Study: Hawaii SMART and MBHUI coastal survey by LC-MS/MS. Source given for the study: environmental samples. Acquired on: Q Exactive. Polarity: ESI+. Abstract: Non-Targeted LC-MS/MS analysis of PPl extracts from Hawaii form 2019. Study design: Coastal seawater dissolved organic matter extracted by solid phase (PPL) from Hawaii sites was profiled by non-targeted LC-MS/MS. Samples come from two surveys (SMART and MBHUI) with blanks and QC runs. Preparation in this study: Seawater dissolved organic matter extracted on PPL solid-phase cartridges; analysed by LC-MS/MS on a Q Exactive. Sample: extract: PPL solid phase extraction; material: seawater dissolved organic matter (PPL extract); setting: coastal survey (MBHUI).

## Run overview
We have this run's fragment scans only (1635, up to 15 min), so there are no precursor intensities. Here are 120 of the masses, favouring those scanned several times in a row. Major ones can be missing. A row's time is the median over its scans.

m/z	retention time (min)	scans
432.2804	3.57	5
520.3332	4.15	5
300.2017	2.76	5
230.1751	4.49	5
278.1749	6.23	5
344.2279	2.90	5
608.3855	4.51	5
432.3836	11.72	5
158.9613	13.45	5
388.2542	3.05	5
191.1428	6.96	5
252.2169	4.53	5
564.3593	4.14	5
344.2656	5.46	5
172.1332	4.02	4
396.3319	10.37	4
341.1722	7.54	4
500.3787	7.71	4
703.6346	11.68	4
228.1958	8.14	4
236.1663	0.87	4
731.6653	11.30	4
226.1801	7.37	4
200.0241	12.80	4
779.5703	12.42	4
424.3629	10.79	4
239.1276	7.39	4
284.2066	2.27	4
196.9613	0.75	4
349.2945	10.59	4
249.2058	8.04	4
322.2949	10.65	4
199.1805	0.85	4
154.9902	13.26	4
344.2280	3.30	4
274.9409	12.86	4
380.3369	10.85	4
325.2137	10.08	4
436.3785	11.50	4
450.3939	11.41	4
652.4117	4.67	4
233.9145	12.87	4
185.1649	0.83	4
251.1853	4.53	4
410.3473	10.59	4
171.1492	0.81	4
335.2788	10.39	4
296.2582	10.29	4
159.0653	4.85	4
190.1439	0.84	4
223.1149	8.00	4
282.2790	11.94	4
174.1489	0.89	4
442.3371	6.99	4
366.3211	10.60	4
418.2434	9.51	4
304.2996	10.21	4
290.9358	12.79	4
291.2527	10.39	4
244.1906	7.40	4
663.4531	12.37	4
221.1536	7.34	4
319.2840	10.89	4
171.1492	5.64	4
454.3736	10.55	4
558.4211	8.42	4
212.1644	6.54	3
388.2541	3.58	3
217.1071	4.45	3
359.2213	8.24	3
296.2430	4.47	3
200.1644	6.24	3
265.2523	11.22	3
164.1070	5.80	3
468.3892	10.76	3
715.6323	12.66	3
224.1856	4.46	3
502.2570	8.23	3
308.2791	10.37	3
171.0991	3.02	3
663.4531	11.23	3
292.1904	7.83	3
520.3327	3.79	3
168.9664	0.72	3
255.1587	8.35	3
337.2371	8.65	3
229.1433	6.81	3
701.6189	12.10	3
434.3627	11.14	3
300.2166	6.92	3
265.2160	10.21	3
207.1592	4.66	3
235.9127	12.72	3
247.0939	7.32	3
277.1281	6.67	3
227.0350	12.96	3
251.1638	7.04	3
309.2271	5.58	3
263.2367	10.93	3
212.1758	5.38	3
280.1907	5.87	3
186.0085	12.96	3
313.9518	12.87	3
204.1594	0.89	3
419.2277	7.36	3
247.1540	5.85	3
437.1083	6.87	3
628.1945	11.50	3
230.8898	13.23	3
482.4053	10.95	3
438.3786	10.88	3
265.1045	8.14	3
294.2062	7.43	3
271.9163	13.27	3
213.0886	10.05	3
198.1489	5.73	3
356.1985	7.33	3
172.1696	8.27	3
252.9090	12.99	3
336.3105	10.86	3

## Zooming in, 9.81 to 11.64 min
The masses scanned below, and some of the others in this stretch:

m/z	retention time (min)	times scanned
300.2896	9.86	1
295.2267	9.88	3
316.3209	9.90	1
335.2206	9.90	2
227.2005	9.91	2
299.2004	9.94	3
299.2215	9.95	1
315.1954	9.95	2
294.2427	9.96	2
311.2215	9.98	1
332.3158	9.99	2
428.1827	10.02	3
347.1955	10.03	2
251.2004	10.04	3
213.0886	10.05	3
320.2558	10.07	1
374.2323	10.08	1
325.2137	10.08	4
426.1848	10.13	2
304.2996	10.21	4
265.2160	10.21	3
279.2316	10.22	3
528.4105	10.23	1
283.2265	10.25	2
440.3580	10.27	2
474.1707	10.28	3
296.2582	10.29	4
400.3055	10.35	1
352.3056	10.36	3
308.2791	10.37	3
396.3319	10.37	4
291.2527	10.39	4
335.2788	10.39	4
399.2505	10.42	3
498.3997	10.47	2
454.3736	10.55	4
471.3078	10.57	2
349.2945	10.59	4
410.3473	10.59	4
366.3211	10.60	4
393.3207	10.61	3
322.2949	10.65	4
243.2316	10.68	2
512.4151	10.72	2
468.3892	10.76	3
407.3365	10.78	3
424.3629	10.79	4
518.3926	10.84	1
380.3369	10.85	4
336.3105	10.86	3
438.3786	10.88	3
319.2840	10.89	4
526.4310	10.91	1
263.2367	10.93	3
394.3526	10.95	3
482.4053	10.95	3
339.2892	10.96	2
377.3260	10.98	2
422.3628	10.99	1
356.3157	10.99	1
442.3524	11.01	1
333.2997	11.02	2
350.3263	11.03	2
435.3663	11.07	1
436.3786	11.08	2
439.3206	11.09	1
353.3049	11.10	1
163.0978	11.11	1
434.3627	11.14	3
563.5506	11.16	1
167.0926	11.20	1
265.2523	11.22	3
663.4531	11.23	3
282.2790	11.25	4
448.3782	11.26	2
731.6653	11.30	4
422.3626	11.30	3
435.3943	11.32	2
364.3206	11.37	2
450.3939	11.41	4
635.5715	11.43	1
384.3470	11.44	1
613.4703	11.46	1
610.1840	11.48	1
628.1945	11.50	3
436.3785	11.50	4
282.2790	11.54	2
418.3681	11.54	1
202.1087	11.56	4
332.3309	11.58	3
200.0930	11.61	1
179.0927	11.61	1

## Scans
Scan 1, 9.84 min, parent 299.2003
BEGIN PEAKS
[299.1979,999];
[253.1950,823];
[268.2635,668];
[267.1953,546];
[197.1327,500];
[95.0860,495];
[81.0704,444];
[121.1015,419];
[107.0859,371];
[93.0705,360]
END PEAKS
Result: Losses from the precursor: CH2O2 to 253.1950. By mass alone: 121.1015 C9H13+, 107.0859 C8H11+, 95.0860 C7H11+, 93.0705 C7H9+, 81.0704 C6H9+.

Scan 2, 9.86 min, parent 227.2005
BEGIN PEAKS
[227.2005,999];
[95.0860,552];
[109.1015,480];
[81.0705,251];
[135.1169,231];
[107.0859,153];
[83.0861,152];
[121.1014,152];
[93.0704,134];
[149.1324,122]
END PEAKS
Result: Likely formula C14H26O2 ([M+H]+, ion C14H27O2+).
Candidates for C14H26O2 [M+H]+, with the chance of each:
0.26 14-hydroxytetradec-9-en-2-one, CC(=O)CCCCCCC=CCCCCO
0.74 none of these
Assigned peaks:
81.0705 = C6H9+
83.0861 = C6H11+
93.0704 = C7H9+
95.0860 = C7H11+
107.0859 = C8H11+
109.1015 = C8H13+
121.1014 = C9H13+
149.1324 = C11H17+
227.2005 = precursor

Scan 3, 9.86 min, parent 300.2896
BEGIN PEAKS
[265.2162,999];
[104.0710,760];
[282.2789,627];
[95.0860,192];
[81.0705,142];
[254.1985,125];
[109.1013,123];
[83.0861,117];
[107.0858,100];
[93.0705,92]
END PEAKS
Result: Losses from the precursor: H2O to 282.2789. By mass alone: 104.0710 C4H10NO2+, 95.0860 C7H11+, 93.0705 C7H9+, 83.0861 C6H11+, 81.0705 C6H9+.

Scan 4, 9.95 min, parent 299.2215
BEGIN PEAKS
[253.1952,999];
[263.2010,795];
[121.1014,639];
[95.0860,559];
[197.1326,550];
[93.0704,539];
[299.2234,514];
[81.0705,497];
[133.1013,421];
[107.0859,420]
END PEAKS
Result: Composition C17H31O4+; not identified further.
Assigned peaks:
81.0705 = C6H9+
93.0704 = C7H9+
95.0860 = C7H11+
107.0859 = C8H11+
121.1014 = C9H13+
133.1013 = C10H13+
197.1326 = C15H17+
263.2010 = C17H27O2+
299.2234 = precursor

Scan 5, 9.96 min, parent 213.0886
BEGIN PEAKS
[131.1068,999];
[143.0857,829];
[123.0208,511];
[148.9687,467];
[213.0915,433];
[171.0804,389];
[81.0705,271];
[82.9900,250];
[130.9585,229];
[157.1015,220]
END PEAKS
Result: By mass alone: 157.1015 C12H13+, 143.0857 C11H11+, 131.1068 C7H15O2+, 81.0705 C6H9+.

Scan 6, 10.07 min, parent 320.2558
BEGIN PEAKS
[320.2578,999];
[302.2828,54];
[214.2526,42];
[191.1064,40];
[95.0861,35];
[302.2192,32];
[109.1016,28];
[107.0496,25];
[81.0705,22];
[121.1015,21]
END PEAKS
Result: By mass alone: 109.1016 C8H13+, 107.0496 C7H7O+, 95.0861 C7H11+, 81.0705 C6H9+.

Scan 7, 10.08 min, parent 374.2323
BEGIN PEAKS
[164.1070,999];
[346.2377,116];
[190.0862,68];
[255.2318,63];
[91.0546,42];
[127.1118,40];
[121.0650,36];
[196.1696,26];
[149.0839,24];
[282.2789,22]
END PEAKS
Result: Ion formula probably C22H32NO4+.
Assigned peaks:
91.0546 = C7H7+
164.1070 = C10H14NO+
190.0862 = C11H12NO2+
346.2377 = C21H32NO3+

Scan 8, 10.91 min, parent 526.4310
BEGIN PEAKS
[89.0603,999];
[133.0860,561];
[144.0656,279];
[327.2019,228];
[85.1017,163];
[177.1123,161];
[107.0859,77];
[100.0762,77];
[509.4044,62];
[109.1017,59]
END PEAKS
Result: Composition C27H60NO8+; not identified further.
Assigned peaks:
85.1017 = C6H13+
107.0859 = C8H11+
109.1017 = C8H13+
327.2019 = C14H31O8+
509.4044 = C27H57O8+

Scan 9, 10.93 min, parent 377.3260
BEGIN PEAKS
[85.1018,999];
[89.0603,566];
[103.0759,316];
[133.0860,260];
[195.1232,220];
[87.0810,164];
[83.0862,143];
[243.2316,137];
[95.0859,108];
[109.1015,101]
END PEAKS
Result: Likely formula C21H44O5 ([M+H]+, ion C21H45O5+). Likely class: Organooxygen compounds.
Assigned peaks:
83.0862 = C6H11+
85.1018 = C6H13+
87.0810 = C5H11O+
95.0859 = C7H11+
103.0759 = C5H11O2+
109.1015 = C8H13+
195.1232 = C8H19O5+
243.2316 = C15H31O2+

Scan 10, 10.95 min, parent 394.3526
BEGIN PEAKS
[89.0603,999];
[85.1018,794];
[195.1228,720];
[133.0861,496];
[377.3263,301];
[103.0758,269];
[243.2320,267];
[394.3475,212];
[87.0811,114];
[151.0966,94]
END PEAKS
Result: Comes out with scan 9, and together they fit one molecule, C21H44O5, as [M+H]+ there and [M+NH4]+ here. So this ion is probably C21H48NO5+.
Candidates for C21H44O5 [M+NH4]+, with the chance of each:
0.27 2-[2-[2-(2-tridecoxyethoxy)ethoxy]ethoxy]ethanol, CCCCCCCCCCCCCOCCOCCOCCOCCO
0.04 CCCCCCCCCCCCOCCCOCCOCCOCCO (in silico)
0.69 none of these
Assigned peaks:
85.1018 = C6H13+
87.0811 = C5H11O+
103.0758 = C5H11O2+
151.0966 = C6H15O4+
195.1228 = C8H19O5+
377.3263 = C21H45O5+

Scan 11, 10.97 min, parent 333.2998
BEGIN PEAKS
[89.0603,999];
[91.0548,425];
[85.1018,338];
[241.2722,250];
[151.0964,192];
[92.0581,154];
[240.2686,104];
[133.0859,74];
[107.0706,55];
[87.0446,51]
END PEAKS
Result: [M+H]+ of C19H40O4; a weak lead is 2-[2-(2-tridecoxyethoxy)ethoxy]ethanol, CCCCCCCCCCCCCOCCOCCOCCO or something close to it.
Assigned peaks:
85.1018 = C6H13+
87.0446 = C4H7O2+
91.0548 = C7H7+
107.0706 = C4H11O3+
151.0964 = C6H15O4+

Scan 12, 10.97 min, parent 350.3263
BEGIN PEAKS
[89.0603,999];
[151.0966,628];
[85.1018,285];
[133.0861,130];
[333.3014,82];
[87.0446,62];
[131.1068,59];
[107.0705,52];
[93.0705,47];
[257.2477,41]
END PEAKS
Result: Elutes with scan 11, and the two masses fit one molecule, C19H40O4, as [M+H]+ there and [M+NH4]+ here. That would make the ion C19H44NO4+.
Candidates for C19H40O4 [M+NH4]+, with the chance of each:
0.46 2-[2-(2-tridecoxyethoxy)ethoxy]ethanol, CCCCCCCCCCCCCOCCOCCOCCO
0.05 2-[2-[2-(11-methyldodecoxy)ethoxy]ethoxy]ethanol, CC(C)CCCCCCCCCCOCCOCCOCCO
0.03 CCCCCCCCCCCCOCCCOCCOCCO (in silico)
0.46 none of these
Assigned peaks:
85.1018 = C6H13+
87.0446 = C4H7O2+
93.0705 = C7H9+
107.0705 = C4H11O3+
131.1068 = C7H15O2+
151.0966 = C6H15O4+
257.2477 = C16H33O2+
333.3014 = C19H41O4+

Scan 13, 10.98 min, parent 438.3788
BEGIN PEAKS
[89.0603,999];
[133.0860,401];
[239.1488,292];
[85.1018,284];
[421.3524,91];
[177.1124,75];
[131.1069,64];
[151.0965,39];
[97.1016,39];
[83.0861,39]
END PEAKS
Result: Likely formula C23H48O6 ([M+NH4]+, ion C23H52NO6+). Likely class: Organooxygen compounds.
Assigned peaks:
85.1018 = C6H13+
131.1069 = C7H15O2+
239.1488 = C10H23O6+
421.3524 = C23H49O6+

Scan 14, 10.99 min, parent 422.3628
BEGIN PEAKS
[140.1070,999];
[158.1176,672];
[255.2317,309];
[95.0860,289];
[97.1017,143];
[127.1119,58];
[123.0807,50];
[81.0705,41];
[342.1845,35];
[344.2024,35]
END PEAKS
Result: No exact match. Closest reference: FA 18:1 amide of gamma-aminobutyric acid ([M+H]+ 368.3159), shifted by +54.0470 (+C4H6). That gives C26H47NO3 ([M+H]+). The scaffold is a hypothesis.
Assigned peaks:
81.0705 = C6H9+
95.0860 = C7H11+
97.1017 = C7H13+
140.1070 = C8H14NO+
158.1176 = C8H16NO2+

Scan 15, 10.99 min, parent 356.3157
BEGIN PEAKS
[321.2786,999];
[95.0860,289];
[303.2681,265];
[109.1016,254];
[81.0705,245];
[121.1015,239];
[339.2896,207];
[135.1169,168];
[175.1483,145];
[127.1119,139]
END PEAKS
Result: Composition C21H42NO3+; not identified further.
Assigned peaks:
81.0705 = C6H9+
95.0860 = C7H11+
109.1016 = C8H13+
121.1015 = C9H13+
127.1119 = C8H15O+
135.1169 = C10H15+
175.1483 = C13H19+
303.2681 = C21H35O+
321.2786 = C21H37O2+
339.2896 = C21H39O3+

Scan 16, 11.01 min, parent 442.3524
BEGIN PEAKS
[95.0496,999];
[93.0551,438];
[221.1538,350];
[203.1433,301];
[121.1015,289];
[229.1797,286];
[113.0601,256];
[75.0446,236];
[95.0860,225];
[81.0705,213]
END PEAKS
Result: Composition C25H48NO5+; not identified further.
Assigned peaks:
75.0446 = C3H7O2+
81.0705 = C6H9+
93.0551 = C3H9O3+
95.0496 = C6H7O+
95.0860 = C7H11+
113.0601 = C6H9O2+
121.1015 = C9H13+
203.1433 = C14H19O+
221.1538 = C14H21O2+
229.1797 = C13H25O3+

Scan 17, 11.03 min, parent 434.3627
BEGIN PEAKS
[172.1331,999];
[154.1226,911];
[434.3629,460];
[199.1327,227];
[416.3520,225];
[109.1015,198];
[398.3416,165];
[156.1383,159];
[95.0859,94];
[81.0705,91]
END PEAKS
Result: Composition C27H48NO3+; not identified further.
Assigned peaks:
81.0705 = C6H9+
95.0859 = C7H11+
109.1015 = C8H13+
154.1226 = C9H16NO+
156.1383 = C9H18NO+
172.1331 = C9H18NO2+
199.1327 = C11H19O3+
398.3416 = C27H44NO+
416.3520 = C27H46NO2+
434.3629 = precursor

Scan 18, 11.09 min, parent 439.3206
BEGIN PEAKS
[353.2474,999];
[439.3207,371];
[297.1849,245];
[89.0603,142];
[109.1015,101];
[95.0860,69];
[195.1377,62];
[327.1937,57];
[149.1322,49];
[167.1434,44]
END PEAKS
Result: Composition C29H43O3+; not identified further.
Assigned peaks:
95.0860 = C7H11+
109.1015 = C8H13+
149.1322 = C11H17+
167.1434 = C11H19O+
195.1377 = C12H19O2+
297.1849 = C20H25O2+
353.2474 = C24H33O2+
439.3207 = precursor

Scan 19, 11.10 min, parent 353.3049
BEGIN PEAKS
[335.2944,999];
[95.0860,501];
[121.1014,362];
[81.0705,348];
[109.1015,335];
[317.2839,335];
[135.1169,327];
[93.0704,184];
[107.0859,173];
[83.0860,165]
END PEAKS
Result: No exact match. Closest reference: FA 20:2 ([M+H]+ 309.2788), shifted by +44.0262 (+C2H4O). Likely C22H40O3, observed as [M+H]+. Treat the relationship as a lead only.
Assigned peaks:
81.0705 = C6H9+
83.0860 = C6H11+
93.0704 = C7H9+
95.0860 = C7H11+
107.0859 = C8H11+
109.1015 = C8H13+
121.1014 = C9H13+
135.1169 = C10H15+
317.2839 = C22H37O+
335.2944 = C22H39O2+

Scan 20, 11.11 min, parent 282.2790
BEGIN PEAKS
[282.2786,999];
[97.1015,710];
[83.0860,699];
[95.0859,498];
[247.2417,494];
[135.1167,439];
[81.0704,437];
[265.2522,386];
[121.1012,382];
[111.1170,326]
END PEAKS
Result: Composition C18H36NO+; not identified further. Possibly formed in the source.
Assigned peaks:
81.0704 = C6H9+
83.0860 = C6H11+
95.0859 = C7H11+
97.1015 = C7H13+
111.1170 = C8H15+
121.1012 = C9H13+
135.1167 = C10H15+
247.2417 = C18H31+
265.2522 = C18H33O+
282.2786 = precursor

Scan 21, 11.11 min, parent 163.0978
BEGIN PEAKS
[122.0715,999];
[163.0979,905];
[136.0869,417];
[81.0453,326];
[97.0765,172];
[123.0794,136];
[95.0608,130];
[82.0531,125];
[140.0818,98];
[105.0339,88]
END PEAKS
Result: Composition C8H11N4+; not identified further.
Assigned peaks:
81.0453 = C4H5N2+
95.0608 = C5H7N2+
97.0765 = C5H9N2+
122.0715 = C6H8N3+
123.0794 = C6H9N3+•
136.0869 = C7H10N3+
163.0979 = precursor

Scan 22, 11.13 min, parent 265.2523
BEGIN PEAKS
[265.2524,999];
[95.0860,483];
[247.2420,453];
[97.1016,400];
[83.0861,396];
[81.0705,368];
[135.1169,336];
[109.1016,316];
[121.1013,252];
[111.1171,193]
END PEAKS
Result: Composition C18H33O+; not identified further. Likely class: Fatty Acyls.
Assigned peaks:
81.0705 = C6H9+
83.0861 = C6H11+
95.0860 = C7H11+
97.1016 = C7H13+
109.1016 = C8H13+
111.1171 = C8H15+
121.1013 = C9H13+
135.1169 = C10H15+
247.2420 = C18H31+
265.2524 = precursor

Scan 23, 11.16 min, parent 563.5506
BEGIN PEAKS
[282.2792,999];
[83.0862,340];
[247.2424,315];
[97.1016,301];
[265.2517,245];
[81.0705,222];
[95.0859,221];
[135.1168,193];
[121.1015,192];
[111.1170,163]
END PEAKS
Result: Composition C36H71N2O2+; not identified further. Likely class: Fatty Acyls.
Assigned peaks:
81.0705 = C6H9+
83.0862 = C6H11+
95.0859 = C7H11+
97.1016 = C7H13+
111.1170 = C8H15+
121.1015 = C9H13+
135.1168 = C10H15+
247.2424 = C18H31+
282.2792 = C18H36NO+

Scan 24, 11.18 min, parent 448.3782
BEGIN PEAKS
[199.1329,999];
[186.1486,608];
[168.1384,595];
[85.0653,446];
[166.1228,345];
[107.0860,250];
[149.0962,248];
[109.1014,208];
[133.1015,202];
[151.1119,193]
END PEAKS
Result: Ion formula probably C28H50NO3+.
Assigned peaks:
85.0653 = C5H9O+
107.0860 = C8H11+
109.1014 = C8H13+
133.1015 = C10H13+
149.0962 = C10H13O+
151.1119 = C10H15O+
166.1228 = C10H16NO+
168.1384 = C10H18NO+
186.1486 = C10H20NO2+
199.1329 = C11H19O3+

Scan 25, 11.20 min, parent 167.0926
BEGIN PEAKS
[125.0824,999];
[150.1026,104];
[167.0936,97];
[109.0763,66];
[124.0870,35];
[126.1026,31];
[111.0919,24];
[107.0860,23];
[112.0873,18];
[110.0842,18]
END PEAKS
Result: Likely formula C7H10N4O ([M+H]+, ion C7H11N4O+). Likely class: Organonitrogen compounds.
Candidates for C7H10N4O [M+H]+, with the chance of each:
0.06 CC(=O)Nc1nc(C)nc(C)n1 (in silico)
0.05 CC(=O)Nc1nnc(C)c(C)n1 (in silico)
0.04 N-[6-(methylamino)pyrimidin-4-yl]acetamide, CNc1cc(NC(C)=O)ncn1
0.85 none of these
Assigned peaks:
109.0763 = C6H9N2+
125.0824 = C5H9N4+
167.0936 = precursor

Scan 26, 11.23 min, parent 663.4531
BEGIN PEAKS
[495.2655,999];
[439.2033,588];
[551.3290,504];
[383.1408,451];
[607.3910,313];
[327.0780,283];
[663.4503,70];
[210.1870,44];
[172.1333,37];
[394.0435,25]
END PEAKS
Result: C42H63O4P, [M+H]+: Tris(2,4-di-tert-butylphenyl)phosphate or an isomer (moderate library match). O=P(Oc1ccc(C(C)(C)C)cc1C(C)(C)C)(Oc1ccc(C(C)(C)C)cc1C(C)(C)C)Oc1ccc(C(C)(C)C)cc1C(C)(C)C.
Assigned peaks:
383.1408 = C22H24O4P+
439.2033 = C26H32O4P+
495.2655 = C30H40O4P+
551.3290 = C34H48O4P+
607.3910 = C38H56O4P+
663.4503 = precursor

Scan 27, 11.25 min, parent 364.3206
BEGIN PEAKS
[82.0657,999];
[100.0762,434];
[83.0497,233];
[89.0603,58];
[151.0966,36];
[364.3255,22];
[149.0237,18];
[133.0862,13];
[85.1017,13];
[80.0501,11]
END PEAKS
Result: Composition C23H42NO2+; not identified further.
Assigned peaks:
82.0657 = C5H8N+
83.0497 = C5H7O+
100.0762 = C5H10NO+
364.3255 = precursor

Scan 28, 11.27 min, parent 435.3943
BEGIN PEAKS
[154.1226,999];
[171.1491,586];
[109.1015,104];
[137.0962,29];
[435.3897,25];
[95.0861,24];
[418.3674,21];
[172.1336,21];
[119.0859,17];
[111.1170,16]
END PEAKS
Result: Composition C27H51N2O2+; not identified further.
Assigned peaks:
109.1015 = C8H13+
154.1226 = C9H16NO+
171.1491 = C9H19N2O+

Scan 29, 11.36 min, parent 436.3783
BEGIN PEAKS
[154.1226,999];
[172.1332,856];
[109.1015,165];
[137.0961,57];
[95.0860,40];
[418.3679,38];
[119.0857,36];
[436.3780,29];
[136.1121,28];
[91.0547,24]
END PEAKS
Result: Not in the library, but it fragments like FA 18:1 amide of gamma-aminobutyric acid offset by +68.0626 = +C5H8. Likely C27H49NO3, observed as [M+H]+. The scaffold is a hypothesis.
Assigned peaks:
91.0547 = C7H7+
95.0860 = C7H11+
109.1015 = C8H13+
154.1226 = C9H16NO+
172.1332 = C9H18NO2+
436.3780 = precursor

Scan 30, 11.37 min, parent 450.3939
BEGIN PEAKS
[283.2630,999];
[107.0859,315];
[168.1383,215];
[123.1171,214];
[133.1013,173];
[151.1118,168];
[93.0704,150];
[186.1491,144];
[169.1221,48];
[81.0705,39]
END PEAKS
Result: Composition C28H52NO3+; not identified further.
Assigned peaks:
93.0704 = C7H9+
107.0859 = C8H11+
123.1171 = C9H15+
133.1013 = C10H13+
151.1118 = C10H15O+
168.1383 = C10H18NO+
169.1221 = C10H17O2+
186.1491 = C10H20NO2+
283.2630 = C18H35O2+

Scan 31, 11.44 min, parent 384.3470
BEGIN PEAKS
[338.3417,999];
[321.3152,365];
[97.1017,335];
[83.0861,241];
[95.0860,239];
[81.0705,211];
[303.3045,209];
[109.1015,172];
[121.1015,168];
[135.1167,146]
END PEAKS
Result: Likely formula C23H45NO3 ([M+H]+, ion C23H46NO3+).
Candidates for C23H45NO3 [M+H]+, with the chance of each:
0.14 23-amino-23-oxotricosanoic acid, NC(=O)CCCCCCCCCCCCCCCCCCCCCC(=O)O
0.86 none of these
Assigned peaks:
81.0705 = C6H9+
83.0861 = C6H11+
95.0860 = C7H11+
97.1017 = C7H13+
109.1015 = C8H13+
121.1015 = C9H13+
135.1167 = C10H15+
303.3045 = C22H39+
321.3152 = C22H41O+
338.3417 = C22H44NO+

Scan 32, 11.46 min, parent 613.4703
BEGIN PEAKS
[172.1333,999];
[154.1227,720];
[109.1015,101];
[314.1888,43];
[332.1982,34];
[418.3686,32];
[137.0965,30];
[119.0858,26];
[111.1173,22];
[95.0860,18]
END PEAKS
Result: C34H66N2O5P+ fits the precursor's mass; [M+H]+ of C34H65N2O5P. Structure not assigned.
Assigned peaks:
109.1015 = C8H13+
154.1227 = C9H16NO+
172.1333 = C9H18NO2+
314.1888 = C16H29NO3P+

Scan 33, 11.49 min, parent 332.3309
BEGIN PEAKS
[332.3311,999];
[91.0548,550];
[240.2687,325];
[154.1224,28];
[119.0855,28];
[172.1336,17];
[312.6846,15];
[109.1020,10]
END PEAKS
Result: Composition C23H42N+; not identified further.
Assigned peaks:
91.0548 = C7H7+
119.0855 = C9H11+
240.2687 = C16H34N+
332.3311 = precursor

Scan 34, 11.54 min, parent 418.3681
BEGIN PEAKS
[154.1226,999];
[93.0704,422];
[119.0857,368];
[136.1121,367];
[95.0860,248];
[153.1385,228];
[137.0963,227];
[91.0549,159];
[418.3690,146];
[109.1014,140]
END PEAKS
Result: Elutes with scan 29, and together they fit one molecule, C27H49NO3, as [M+H]+ there and [M+H-H2O]+ here. The ion is then C27H48NO2+.
Assigned peaks:
91.0549 = C7H7+
93.0704 = C7H9+
95.0860 = C7H11+
109.1014 = C8H13+
119.0857 = C9H11+
136.1121 = C9H14N+
137.0963 = C9H13O+
154.1226 = C9H16NO+
418.3690 = precursor

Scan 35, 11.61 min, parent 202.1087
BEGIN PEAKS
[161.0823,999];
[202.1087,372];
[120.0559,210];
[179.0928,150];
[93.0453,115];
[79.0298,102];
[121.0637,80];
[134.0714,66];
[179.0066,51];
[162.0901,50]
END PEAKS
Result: Composition C10H12N5+; not identified further.
Assigned peaks:
79.0298 = C4H3N2+
93.0453 = C5H5N2+
120.0559 = C6H6N3+
134.0714 = C7H8N3+
161.0823 = C8H9N4+
202.1087 = precursor

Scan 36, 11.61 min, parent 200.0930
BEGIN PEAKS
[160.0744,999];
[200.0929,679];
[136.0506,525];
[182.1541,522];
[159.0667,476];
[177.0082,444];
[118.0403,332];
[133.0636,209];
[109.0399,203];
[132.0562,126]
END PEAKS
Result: Composition C10H10N5+; not identified further.
Assigned peaks:
118.0403 = C6H4N3+
132.0562 = C7H6N3+
133.0636 = C7H7N3+•
159.0667 = C8H7N4+
160.0744 = C8H8N4+•
200.0929 = precursor

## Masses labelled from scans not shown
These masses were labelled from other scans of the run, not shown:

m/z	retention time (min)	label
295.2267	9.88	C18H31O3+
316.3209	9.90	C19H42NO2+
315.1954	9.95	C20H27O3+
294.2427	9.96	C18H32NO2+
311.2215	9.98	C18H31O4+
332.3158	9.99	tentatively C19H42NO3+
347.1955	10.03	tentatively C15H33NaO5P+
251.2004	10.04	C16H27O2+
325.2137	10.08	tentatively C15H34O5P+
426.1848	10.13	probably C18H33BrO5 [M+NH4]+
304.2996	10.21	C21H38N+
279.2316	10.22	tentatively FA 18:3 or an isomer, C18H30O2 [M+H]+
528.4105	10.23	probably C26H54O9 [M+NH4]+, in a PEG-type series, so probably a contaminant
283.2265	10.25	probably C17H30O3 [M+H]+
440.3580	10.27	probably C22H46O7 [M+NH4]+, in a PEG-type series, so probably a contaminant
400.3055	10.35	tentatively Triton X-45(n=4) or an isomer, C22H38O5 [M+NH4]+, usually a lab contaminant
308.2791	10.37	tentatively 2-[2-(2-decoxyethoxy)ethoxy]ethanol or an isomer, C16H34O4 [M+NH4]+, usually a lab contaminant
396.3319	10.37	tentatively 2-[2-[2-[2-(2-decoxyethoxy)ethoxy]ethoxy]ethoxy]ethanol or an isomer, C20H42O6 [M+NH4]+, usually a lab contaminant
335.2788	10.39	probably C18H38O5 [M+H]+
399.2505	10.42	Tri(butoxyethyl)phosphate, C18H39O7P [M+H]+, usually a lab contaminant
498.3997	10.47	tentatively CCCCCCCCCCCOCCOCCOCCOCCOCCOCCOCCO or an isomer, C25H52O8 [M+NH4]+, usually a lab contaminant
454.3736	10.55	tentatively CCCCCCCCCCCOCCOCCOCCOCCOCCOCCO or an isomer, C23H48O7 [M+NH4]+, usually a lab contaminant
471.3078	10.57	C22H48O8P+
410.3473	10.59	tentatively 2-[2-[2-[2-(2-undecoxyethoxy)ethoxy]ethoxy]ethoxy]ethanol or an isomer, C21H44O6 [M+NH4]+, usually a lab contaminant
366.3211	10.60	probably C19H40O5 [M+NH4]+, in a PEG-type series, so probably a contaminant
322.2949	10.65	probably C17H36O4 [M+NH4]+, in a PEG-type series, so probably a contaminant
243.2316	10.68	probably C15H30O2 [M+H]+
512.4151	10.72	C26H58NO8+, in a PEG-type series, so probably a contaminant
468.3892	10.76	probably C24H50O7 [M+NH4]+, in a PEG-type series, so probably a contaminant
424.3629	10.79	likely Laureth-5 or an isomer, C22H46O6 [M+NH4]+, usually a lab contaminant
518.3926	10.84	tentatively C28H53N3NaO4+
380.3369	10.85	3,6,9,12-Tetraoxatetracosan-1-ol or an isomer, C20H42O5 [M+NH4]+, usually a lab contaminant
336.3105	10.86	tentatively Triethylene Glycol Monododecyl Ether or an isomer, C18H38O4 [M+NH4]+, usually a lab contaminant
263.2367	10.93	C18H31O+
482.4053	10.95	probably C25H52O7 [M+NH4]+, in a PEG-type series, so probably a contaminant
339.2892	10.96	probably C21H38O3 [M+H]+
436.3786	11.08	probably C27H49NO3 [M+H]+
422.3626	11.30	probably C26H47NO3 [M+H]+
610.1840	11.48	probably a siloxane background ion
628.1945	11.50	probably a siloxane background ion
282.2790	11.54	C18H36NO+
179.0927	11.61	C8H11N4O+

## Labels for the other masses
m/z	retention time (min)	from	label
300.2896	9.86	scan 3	unassigned
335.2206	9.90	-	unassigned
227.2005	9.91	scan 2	probably C14H26O2 [M+H]+
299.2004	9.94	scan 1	unassigned
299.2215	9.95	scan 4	C17H31O4+
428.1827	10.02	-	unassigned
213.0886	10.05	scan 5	unassigned
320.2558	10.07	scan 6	unassigned
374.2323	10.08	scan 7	tentatively C22H32NO4+
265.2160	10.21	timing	probably [M+H-H2O]+ of the molecule that gives 283.2265 (C17H30O3)
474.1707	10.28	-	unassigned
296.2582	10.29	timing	probably [M+NH4]+ of the molecule that gives 279.2316 (tentatively FA 18:3 or an isomer)
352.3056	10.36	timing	probably [M+NH4]+ of the molecule that gives 335.2788 (C18H38O5)
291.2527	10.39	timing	probably [M+H]+ of the molecule that gives 308.2791 (tentatively 2-[2-(2-decoxyethoxy)ethoxy]ethanol or an isomer), usually a lab contaminant
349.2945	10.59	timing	probably [M+H]+ of the molecule that gives 366.3211 (C19H40O5), in a PEG-type series, so probably a contaminant
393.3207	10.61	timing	probably [M+H]+ of the molecule that gives 410.3473 (C21H44O6), usually a lab contaminant
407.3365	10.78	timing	probably [M+H]+ of the molecule that gives 424.3629 (likely Laureth-5 or an isomer), usually a lab contaminant
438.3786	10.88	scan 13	probably C23H48O6 [M+NH4]+, in a PEG-type series, so probably a contaminant
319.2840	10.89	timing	probably [M+H]+ of the molecule that gives 336.3105 (tentatively Triethylene Glycol Monododecyl Ether or an isomer), usually a lab contaminant
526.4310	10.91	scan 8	C27H60NO8+, in a PEG-type series, so probably a contaminant
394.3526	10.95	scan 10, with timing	probably [M+NH4]+ of the molecule that gives 377.3260 (C21H44O5)
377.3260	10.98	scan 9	probably C21H44O5 [M+H]+
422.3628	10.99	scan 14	probably C26H47NO3 [M+H]+
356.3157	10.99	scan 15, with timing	probably [M+NH4]+ of the molecule that gives 339.2892 (C21H38O3)
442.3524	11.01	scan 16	C25H48NO5+
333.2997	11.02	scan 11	tentatively 2-[2-(2-tridecoxyethoxy)ethoxy]ethanol or an isomer, C19H40O4 [M+H]+, usually a lab contaminant
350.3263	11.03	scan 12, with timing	probably [M+NH4]+ of the molecule that gives 333.2997 (tentatively 2-[2-(2-tridecoxyethoxy)ethoxy]ethanol or an isomer), usually a lab contaminant
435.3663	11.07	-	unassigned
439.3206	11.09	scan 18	C29H43O3+
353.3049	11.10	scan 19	probably C22H40O3 [M+H]+
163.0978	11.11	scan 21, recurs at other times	C8H11N4+ (perhaps background, or a peak's tail)
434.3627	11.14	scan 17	C27H48NO3+
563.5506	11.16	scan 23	C36H71N2O2+
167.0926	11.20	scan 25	probably C7H10N4O [M+H]+
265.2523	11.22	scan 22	C18H33O+
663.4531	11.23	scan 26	tentatively Tris(2,4-di-tert-butylphenyl)phosphate or an isomer, C42H63O4P [M+H]+, usually a lab contaminant
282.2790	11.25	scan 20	C18H36NO+
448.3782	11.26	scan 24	tentatively C28H50NO3+
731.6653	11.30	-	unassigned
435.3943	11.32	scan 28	C27H51N2O2+
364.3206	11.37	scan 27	C23H42NO2+
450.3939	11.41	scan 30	C28H52NO3+
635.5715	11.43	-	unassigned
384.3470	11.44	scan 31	probably C23H45NO3 [M+H]+
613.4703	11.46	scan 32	probably C34H65N2O5P [M+H]+
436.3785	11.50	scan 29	probably C27H49NO3 [M+H]+
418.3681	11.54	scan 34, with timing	probably [M+H-H2O]+ of the molecule that gives 436.3785 (C27H49NO3)
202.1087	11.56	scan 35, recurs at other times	C10H12N5+ (perhaps background, or a peak's tail)
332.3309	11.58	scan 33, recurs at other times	C23H42N+ (perhaps background, or a peak's tail)
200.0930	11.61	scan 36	C10H10N5+

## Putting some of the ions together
- At 10.22 min, 2 masses probably come from one molecule, tentatively FA 18:3 or an isomer (C18H30O2): 279.2316 [M+H]+ and 296.2582 [M+NH4]+.
- At 10.25 min, 2 masses probably come from one molecule, C17H30O3: 283.2265 [M+H]+ and 265.2160 [M+H-H2O]+.
- At 10.37 min, 2 masses probably come from one molecule, tentatively 2-[2-(2-decoxyethoxy)ethoxy]ethanol or an isomer (C16H34O4), usually a lab contaminant: 308.2791 [M+NH4]+ and 291.2527 [M+H]+.
- At 10.39 min, 2 masses probably come from one molecule, C18H38O5: 335.2788 [M+H]+ and 352.3056 [M+NH4]+.
- At 10.59 min, 2 masses probably come from one molecule, tentatively 2-[2-[2-[2-(2-undecoxyethoxy)ethoxy]ethoxy]ethoxy]ethanol or an isomer (C21H44O6), usually a lab contaminant: 410.3473 [M+NH4]+ and 393.3207 [M+H]+.
- At 10.60 min, 2 masses probably come from one molecule, C19H40O5, in a PEG-type series, so probably a contaminant: 366.3211 [M+NH4]+ and 349.2945 [M+H]+.
- At 10.79 min, 2 masses probably come from one molecule, likely Laureth-5 or an isomer (C22H46O6), usually a lab contaminant: 424.3629 [M+NH4]+ and 407.3365 [M+H]+.
- At 10.86 min, 2 masses probably come from one molecule, tentatively Triethylene Glycol Monododecyl Ether or an isomer (C18H38O4), usually a lab contaminant: 336.3105 [M+NH4]+ and 319.2840 [M+H]+.
- At 10.96 min, 2 masses probably come from one molecule, C21H38O3: 339.2892 [M+H]+ and 356.3157 [M+NH4]+.
- At 10.98 min, 2 masses probably come from one molecule, C21H44O5: 377.3260 [M+H]+ and 394.3526 [M+NH4]+.
- At 11.02 min, 2 masses probably come from one molecule, tentatively 2-[2-(2-tridecoxyethoxy)ethoxy]ethanol or an isomer (C19H40O4), usually a lab contaminant: 333.2997 [M+H]+ and 350.3263 [M+NH4]+.
- At 11.50 min, 2 masses probably come from one molecule, C27H49NO3: 436.3785 [M+H]+ and 418.3681 [M+H-H2O]+.